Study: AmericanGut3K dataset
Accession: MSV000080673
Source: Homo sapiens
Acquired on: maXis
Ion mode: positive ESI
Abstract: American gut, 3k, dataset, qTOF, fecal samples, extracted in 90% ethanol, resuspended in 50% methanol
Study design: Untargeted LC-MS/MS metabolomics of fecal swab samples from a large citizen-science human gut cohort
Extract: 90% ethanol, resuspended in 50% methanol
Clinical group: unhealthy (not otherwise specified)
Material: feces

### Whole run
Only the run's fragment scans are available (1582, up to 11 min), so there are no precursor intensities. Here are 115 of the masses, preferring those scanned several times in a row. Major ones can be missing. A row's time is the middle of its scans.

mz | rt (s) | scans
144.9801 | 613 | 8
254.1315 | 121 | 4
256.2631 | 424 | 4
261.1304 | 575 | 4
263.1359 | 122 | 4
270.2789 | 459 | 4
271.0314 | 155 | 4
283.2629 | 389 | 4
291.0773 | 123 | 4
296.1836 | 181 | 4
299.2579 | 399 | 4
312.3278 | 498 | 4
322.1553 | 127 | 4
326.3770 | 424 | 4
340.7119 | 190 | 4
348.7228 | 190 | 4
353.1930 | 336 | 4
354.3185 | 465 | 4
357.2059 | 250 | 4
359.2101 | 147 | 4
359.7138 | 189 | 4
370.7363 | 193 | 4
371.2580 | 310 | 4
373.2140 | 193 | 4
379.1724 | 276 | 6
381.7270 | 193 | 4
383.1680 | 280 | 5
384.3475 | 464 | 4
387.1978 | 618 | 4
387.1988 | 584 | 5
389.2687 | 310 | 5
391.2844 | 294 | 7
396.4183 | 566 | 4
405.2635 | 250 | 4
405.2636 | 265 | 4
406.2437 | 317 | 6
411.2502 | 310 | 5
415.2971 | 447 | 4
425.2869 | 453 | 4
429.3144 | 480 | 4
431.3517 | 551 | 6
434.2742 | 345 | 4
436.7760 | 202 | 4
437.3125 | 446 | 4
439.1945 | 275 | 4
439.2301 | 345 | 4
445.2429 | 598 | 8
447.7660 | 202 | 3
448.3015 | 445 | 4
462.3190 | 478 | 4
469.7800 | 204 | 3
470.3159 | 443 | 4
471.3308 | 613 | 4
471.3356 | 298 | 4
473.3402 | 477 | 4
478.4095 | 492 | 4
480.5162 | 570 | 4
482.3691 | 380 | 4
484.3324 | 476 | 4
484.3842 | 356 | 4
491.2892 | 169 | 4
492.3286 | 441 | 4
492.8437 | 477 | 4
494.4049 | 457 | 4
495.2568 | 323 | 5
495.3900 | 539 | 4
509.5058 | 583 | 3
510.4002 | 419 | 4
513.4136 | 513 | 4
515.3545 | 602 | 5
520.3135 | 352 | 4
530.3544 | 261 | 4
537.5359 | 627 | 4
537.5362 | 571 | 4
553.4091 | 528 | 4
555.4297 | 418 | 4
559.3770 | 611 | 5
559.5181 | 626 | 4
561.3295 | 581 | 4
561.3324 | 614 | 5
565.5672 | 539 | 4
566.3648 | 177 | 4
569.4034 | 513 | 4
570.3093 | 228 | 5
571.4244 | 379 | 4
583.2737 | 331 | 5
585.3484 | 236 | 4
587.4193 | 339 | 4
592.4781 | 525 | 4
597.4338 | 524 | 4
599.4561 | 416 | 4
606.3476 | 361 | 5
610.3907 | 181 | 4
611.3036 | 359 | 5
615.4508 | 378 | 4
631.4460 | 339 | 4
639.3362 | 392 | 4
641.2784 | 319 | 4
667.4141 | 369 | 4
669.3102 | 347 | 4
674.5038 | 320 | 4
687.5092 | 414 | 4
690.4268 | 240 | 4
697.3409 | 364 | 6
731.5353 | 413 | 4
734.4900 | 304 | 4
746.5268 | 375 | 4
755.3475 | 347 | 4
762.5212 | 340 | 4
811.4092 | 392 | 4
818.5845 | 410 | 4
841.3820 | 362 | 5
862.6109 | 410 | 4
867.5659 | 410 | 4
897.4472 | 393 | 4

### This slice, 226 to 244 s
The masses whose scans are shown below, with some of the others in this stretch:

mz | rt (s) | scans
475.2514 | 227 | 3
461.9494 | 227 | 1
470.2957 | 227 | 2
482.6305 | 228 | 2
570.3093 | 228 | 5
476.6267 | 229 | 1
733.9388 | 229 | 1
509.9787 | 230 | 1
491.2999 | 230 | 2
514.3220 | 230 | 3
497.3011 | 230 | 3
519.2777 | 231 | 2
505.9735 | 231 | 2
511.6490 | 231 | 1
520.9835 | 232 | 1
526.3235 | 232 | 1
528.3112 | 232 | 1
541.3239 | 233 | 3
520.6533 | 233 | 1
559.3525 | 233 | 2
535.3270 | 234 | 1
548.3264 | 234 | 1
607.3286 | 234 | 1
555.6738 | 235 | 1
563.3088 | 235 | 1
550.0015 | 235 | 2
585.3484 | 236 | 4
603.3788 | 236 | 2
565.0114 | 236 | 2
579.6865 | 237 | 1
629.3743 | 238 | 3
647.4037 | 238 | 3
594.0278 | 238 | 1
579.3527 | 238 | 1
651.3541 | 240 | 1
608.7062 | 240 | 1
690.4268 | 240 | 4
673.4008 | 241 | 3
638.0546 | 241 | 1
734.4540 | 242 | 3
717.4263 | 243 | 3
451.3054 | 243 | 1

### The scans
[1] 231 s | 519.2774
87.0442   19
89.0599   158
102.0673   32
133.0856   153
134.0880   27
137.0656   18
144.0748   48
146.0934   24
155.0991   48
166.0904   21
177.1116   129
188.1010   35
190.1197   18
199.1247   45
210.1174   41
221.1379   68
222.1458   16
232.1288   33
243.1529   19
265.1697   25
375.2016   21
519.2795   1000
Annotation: Best ion formula, uncertain: C25H43O11+. This scan alone may not settle the call.
Chance of each structure for C25H42O11 [M+H]+: O=Cc1ccc(OCCOCCOCCOCCOCCOCCOCCOCCOCCO)cc1 0.15; other 0.85
Annotated peaks: 519.2795: C25H43O11+ (precursor); 375.2016: C18H31O8+; 221.1379: C10H21O5+; 133.0856: C6H13O3+; 89.0599: C4H9O2+; 87.0442: C4H7O2+

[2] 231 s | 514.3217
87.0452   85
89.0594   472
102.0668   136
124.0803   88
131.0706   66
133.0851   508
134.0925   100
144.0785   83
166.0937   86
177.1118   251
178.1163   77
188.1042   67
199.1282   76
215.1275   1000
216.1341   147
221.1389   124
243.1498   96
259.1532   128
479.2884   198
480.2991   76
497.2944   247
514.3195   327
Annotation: C23H48NO11+; most likely C23H44O11 as [M+NH4]+. No structure assigned.
Chance of each structure for C23H44O11 [M+NH4]+: O=C(O)CCCCCCCC(=O)OCCOCCOCCOCCOCCOCCOCCO (in silico) 0.18; other 0.82
Annotated peaks: 514.3195: C23H48NO11+ (precursor); 497.2944: C23H45O11+ loss of NH3; 259.1532: C13H23O5+; 221.1389: C10H21O5+; 215.1275: C11H19O4+; 133.0851: C6H13O3+; 131.0706: C6H11O3+; 89.0594: C4H9O2+

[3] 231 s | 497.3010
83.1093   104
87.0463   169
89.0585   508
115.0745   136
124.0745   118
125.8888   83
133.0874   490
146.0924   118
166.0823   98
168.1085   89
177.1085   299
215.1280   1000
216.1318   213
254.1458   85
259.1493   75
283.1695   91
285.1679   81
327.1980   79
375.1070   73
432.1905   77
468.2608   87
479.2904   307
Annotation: Neutral losses: H2O to 479.2904. By mass alone: 89.0585 C4H9O2+. Formula: undetermined. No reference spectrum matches.

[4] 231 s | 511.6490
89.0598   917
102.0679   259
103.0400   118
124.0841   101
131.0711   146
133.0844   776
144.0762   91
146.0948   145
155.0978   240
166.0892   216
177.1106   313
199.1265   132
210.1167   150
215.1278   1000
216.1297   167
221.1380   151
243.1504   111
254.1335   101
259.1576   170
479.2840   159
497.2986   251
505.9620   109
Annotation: By mass alone: 89.0598 C4H9O2+. Formula: undetermined. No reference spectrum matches.

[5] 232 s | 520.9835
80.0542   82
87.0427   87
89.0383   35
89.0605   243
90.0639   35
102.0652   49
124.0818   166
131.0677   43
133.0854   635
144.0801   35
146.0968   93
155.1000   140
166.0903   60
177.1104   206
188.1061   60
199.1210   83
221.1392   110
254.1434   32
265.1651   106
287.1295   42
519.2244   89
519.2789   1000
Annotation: By mass alone: 146.0968 C10H12N+, 89.0605 C4H9O2+. Formula: undetermined. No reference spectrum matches.

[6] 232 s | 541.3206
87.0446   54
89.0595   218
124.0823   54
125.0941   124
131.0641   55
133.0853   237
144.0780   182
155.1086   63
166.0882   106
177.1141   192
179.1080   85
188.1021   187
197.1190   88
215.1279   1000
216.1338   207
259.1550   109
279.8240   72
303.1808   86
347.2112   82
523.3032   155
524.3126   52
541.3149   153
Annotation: C25H49O12+; most likely C25H48O12 as [M+H]+. No structure assigned. This scan alone may not settle the call.
Chance of each structure for C25H48O12 [M+H]+: O=C(O)CCCCCCCC(=O)OCCOCCOCCOCCOCCOCCOCCOCCO (in silico) 0.15; other 0.85
Annotated peaks: 541.3149: C25H49O12+ (precursor); 303.1808: C15H27O6+; 259.1550: C13H23O5+; 215.1279: C11H19O4+; 133.0853: C6H13O3+; 89.0595: C4H9O2+; 87.0446: C4H7O2+

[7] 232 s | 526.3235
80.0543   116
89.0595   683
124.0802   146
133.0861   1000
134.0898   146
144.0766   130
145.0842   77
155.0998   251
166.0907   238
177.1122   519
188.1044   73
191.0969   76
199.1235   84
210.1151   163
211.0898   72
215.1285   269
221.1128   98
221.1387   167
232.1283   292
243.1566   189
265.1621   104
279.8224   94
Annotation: Best ion formula, uncertain: C24H48NO11+. This scan alone may not settle the call.
Annotated peaks: 221.1387: C10H21O5+; 215.1285: C11H19O4+; 133.0861: C6H13O3+; 89.0595: C4H9O2+

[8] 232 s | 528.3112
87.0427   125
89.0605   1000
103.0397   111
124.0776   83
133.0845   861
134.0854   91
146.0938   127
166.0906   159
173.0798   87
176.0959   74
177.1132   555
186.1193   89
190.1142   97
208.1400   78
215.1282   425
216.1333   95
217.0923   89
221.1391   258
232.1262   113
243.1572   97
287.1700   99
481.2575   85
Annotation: By mass alone: 103.0397 C4H7O3+, 89.0605 C4H9O2+. Formula: undetermined. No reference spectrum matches.

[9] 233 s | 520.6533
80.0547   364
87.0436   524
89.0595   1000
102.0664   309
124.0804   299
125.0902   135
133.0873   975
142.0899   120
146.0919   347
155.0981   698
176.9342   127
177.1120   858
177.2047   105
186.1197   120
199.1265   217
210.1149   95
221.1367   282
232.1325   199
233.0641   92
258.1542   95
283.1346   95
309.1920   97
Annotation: By mass alone: 89.0595 C4H9O2+, 87.0436 C4H7O2+. Formula: undetermined. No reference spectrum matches.

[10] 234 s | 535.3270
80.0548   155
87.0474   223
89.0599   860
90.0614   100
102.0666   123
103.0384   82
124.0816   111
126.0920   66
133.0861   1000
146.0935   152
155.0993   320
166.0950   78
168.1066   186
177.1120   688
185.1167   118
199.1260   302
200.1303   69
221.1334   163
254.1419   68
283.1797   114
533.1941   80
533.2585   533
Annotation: Best ion formula, uncertain: C30H47O8+. This scan alone may not settle the call.
Annotated peaks: 221.1334: C17H17+; 185.1167: C10H17O3+; 103.0384: C4H7O3+

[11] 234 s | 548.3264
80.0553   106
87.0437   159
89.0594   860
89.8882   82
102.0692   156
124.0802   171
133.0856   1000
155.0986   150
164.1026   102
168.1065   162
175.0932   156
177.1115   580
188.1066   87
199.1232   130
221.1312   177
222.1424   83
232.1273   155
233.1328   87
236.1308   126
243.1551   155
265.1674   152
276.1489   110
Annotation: Tentatively O=C(O)CCOCCOCCOCCOCCOCCOCCOCCOCCOCCOCCO (C23H46O13, [M+NH4]+). This scan alone may not settle the call.
Chance of each structure for C23H46O13 [M+NH4]+: O=C(O)CCOCCOCCOCCOCCOCCOCCOCCOCCOCCOCCO 0.62; other 0.38
Annotated peaks: 276.1489: C20H20O+•; 265.1674: C15H23NO3+•; 233.1328: C18H17+; 221.1312: C17H17+; 188.1066: C12H14NO+; 133.0856: C6H13O3+; 89.0594: C4H9O2+; 87.0437: C4H7O2+

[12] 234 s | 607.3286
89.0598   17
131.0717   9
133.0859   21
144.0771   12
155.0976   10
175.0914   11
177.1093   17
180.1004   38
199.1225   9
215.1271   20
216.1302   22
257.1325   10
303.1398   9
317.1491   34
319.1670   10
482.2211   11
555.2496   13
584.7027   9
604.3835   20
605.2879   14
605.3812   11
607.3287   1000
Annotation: Best ion formula, uncertain: C29H51O13+. This scan alone may not settle the call.

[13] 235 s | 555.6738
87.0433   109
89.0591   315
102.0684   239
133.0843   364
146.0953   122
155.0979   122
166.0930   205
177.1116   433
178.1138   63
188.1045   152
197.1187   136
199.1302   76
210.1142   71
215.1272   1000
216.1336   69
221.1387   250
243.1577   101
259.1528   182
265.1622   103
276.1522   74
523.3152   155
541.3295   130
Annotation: By mass alone: 146.0953 C10H12N+, 89.0591 C4H9O2+, 87.0433 C4H7O2+. Formula: undetermined. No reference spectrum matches.

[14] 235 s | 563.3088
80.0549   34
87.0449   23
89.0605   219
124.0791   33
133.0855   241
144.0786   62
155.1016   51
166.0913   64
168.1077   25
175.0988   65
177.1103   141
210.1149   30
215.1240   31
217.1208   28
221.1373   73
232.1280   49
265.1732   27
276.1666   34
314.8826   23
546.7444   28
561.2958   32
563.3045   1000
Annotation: Comes out with scan 6, and the two masses fit one molecule, C25H48O12, as [M+H]+ there and [M+Na]+ here. Without that clue: Best ion formula, uncertain: C27H47O12+. This scan alone may not settle the call.

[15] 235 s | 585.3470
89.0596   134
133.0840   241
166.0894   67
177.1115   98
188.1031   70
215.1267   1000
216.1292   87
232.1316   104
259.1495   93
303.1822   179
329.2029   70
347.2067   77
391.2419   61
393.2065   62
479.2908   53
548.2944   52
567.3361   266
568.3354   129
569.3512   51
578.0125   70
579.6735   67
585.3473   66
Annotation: C27H53O13+; most likely C27H52O13 as [M+H]+. No structure assigned. This scan alone may not settle the call.
Chance of each structure for C27H52O13 [M+H]+: C#CCOCCOCCOCCOCCOCCOCCOCCOCCOCCOCCOCCOCCO 0.35; other 0.65
Annotated peaks: 585.3473: C27H53O13+ (precursor); 567.3361: C27H51O12+ loss of H2O; 347.2067: C17H31O7+; 215.1267: C11H19O4+; 89.0596: C4H9O2+

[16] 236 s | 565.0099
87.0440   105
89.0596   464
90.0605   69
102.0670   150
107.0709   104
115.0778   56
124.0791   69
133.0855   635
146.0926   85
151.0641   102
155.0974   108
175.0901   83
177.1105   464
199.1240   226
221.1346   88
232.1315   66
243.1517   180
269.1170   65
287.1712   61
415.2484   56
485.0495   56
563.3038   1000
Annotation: By mass alone: 107.0709 C4H11O3+, 89.0596 C4H9O2+, 87.0440 C4H7O2+. Formula: undetermined. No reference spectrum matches.

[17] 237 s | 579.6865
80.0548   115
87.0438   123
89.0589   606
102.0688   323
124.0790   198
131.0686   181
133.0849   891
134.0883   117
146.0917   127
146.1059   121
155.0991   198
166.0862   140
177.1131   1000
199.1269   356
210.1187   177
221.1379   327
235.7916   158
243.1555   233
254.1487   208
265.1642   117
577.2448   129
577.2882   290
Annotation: By mass alone: 146.0917 C5H12N3O2+, 89.0589 C4H9O2+, 87.0438 C4H7O2+. Formula: undetermined. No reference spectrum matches.

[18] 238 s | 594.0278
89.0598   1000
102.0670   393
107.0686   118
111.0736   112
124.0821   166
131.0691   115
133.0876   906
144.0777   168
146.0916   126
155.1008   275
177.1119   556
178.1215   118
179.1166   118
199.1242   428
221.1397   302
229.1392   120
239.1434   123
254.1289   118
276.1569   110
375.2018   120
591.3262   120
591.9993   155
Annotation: By mass alone: 146.0916 C5H12N3O2+, 89.0598 C4H9O2+. Formula: undetermined. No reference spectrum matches.

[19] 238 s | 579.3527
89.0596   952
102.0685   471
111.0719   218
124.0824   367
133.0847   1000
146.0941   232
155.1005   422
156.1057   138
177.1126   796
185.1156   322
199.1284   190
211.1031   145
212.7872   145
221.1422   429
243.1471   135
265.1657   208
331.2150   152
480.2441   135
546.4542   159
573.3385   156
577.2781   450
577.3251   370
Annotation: Best ion formula, uncertain: C32H51O9+. Much of the strong signal is not assigned to this ion.

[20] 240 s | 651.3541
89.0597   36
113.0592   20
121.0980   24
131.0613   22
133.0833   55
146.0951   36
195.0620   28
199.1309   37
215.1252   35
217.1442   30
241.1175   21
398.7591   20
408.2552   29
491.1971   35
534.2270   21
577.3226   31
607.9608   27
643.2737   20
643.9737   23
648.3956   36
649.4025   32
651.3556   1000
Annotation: Best ion formula, uncertain: C29H56NaO14+. Another ion of the same compound would help confirm this.

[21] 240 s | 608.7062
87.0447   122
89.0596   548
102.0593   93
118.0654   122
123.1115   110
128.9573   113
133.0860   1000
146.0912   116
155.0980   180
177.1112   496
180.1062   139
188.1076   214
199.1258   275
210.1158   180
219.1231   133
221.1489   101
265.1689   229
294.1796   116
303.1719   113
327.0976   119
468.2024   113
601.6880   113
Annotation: By mass alone: 146.0912 C5H12N3O2+, 133.0860 C6H13O3+, 118.0654 C8H8N+, 89.0596 C4H9O2+, 87.0447 C4H7O2+. Formula: undetermined. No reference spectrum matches.

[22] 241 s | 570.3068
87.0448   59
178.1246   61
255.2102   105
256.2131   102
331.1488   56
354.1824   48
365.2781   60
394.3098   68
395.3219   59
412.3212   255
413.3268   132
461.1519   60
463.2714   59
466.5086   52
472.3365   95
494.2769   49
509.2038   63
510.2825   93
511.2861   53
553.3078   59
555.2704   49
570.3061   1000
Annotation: C29H48NO8S+; most likely C29H47NO8S as [M+H]+. No structure assigned. This scan alone may not settle the call.
Annotated peaks: 570.3061: C29H48NO8S+ (precursor); 553.3078: C29H47NO7S+•; 463.2714: C23H43O7S+; 413.3268: C24H45O5+; 394.3098: C27H40NO+; 255.2102: C19H27+; 178.1246: C8H20NOS+; 87.0448: C4H7O2+

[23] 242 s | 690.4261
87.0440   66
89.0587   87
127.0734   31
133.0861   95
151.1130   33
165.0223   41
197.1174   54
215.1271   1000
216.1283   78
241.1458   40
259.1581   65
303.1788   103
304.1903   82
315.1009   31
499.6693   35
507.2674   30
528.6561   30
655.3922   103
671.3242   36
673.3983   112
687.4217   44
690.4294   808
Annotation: C31H64NO15+; most likely C31H60O15 as [M+NH4]+. No structure assigned.
Chance of each structure for C31H60O15 [M+NH4]+: O=C(O)CCCCCCCC(=O)OCCOCCOCCOCCOCCOCCOCCOCCOCCOCCOCCO (in silico) 0.19; other 0.81
Annotated peaks: 690.4294: C31H64NO15+ (precursor); 673.3983: C31H61O15+ loss of NH3; 655.3922: C31H59O14+ loss of H2O + NH3; 304.1903: C18H26NO3+; 303.1788: C15H27O6+; 215.1271: C11H19O4+; 197.1174: C11H17O3+; 133.0861: C6H13O3+; 89.0587: C4H9O2+; 87.0440: C4H7O2+

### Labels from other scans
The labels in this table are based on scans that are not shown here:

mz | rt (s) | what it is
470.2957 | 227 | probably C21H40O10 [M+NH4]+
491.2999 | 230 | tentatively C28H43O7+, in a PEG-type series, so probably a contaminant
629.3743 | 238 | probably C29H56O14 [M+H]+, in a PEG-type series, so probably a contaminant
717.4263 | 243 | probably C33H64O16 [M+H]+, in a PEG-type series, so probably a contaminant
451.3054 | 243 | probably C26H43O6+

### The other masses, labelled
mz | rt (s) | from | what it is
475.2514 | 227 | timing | probably [M+Na]+ of the molecule that gives 470.2957 (C21H40O10)
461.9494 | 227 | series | likely a PEG-type polymer or detergent, one of a series 44.026 Da apart in neutral mass
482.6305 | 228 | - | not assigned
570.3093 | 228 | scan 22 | probably C29H47NO8S [M+H]+
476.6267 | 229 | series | likely a PEG-type polymer or detergent, one of a series 44.026 Da apart in neutral mass
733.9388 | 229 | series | likely a PEG-type polymer or detergent, one of a series 44.026 Da apart in neutral mass
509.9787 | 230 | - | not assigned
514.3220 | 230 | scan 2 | probably C23H44O11 [M+NH4]+
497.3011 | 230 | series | likely a PEG-type polymer or detergent, one of a series 44.026 Da apart in neutral mass
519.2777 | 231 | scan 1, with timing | tentatively C25H43O11+, though it may just be [M+Na]+ of the molecule that gives 514.3220 (C23H44O11)
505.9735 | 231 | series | likely a PEG-type polymer or detergent, one of a series 44.026 Da apart in neutral mass
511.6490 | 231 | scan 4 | not assigned
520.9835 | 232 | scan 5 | not assigned
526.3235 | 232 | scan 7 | tentatively C24H48NO11+
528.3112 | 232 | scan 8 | not assigned
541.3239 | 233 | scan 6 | probably C25H48O12 [M+H]+, in a PEG-type series, so probably a contaminant
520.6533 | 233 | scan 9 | not assigned
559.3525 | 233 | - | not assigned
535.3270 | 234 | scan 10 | tentatively C30H47O8+
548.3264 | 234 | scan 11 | tentatively O=C(O)CCOCCOCCOCCOCCOCCOCCOCCOCCOCCOCCO, C23H46O13 [M+NH4]+, usually a lab contaminant
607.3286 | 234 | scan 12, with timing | tentatively C29H51O13+, though it may just be [M+Na]+ of the molecule that gives 585.3484 (C27H52O13)
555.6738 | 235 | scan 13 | not assigned
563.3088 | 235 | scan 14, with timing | tentatively C27H47O12+, though it may just be [M+Na]+ of the molecule that gives 541.3239 (C25H48O12)
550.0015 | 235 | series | likely a PEG-type polymer or detergent, one of a series 44.026 Da apart in neutral mass
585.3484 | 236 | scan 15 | probably C27H52O13 [M+H]+, in a PEG-type series, so probably a contaminant
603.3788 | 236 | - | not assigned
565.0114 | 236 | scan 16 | not assigned
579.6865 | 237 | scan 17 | not assigned
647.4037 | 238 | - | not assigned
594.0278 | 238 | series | likely a PEG-type polymer or detergent, one of a series 44.026 Da apart in neutral mass
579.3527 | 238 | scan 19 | tentatively C32H51O9+ (the spectrum may be mixed)
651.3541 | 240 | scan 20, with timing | probably [M+Na]+ of the molecule that gives 629.3743 (C29H56O14), in a PEG-type series, so probably a contaminant
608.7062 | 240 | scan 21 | not assigned
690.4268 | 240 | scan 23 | probably C31H60O15 [M+NH4]+, in a PEG-type series, so probably a contaminant
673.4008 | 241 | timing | probably [M+H]+ of the molecule that gives 690.4268 (C31H60O15), in a PEG-type series, so probably a contaminant
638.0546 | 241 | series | likely a PEG-type polymer or detergent, one of a series 44.026 Da apart in neutral mass
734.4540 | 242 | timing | probably [M+NH4]+ of the molecule that gives 717.4263 (C33H64O16), in a PEG-type series, so probably a contaminant

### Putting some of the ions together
- At 227 s, 2 masses probably come from one molecule, C21H40O10: 470.2957 [M+NH4]+ and 475.2514 [M+Na]+.
- At 238 s, 2 masses probably come from one molecule, C29H56O14, in a PEG-type series, so probably a contaminant: 629.3743 [M+H]+ and 651.3541 [M+Na]+.
- At 240 s, 2 masses probably come from one molecule, C31H60O15, in a PEG-type series, so probably a contaminant: 690.4268 [M+NH4]+ and 673.4008 [M+H]+.
- At 243 s, 2 masses probably come from one molecule, C33H64O16, in a PEG-type series, so probably a contaminant: 717.4263 [M+H]+ and 734.4540 [M+NH4]+.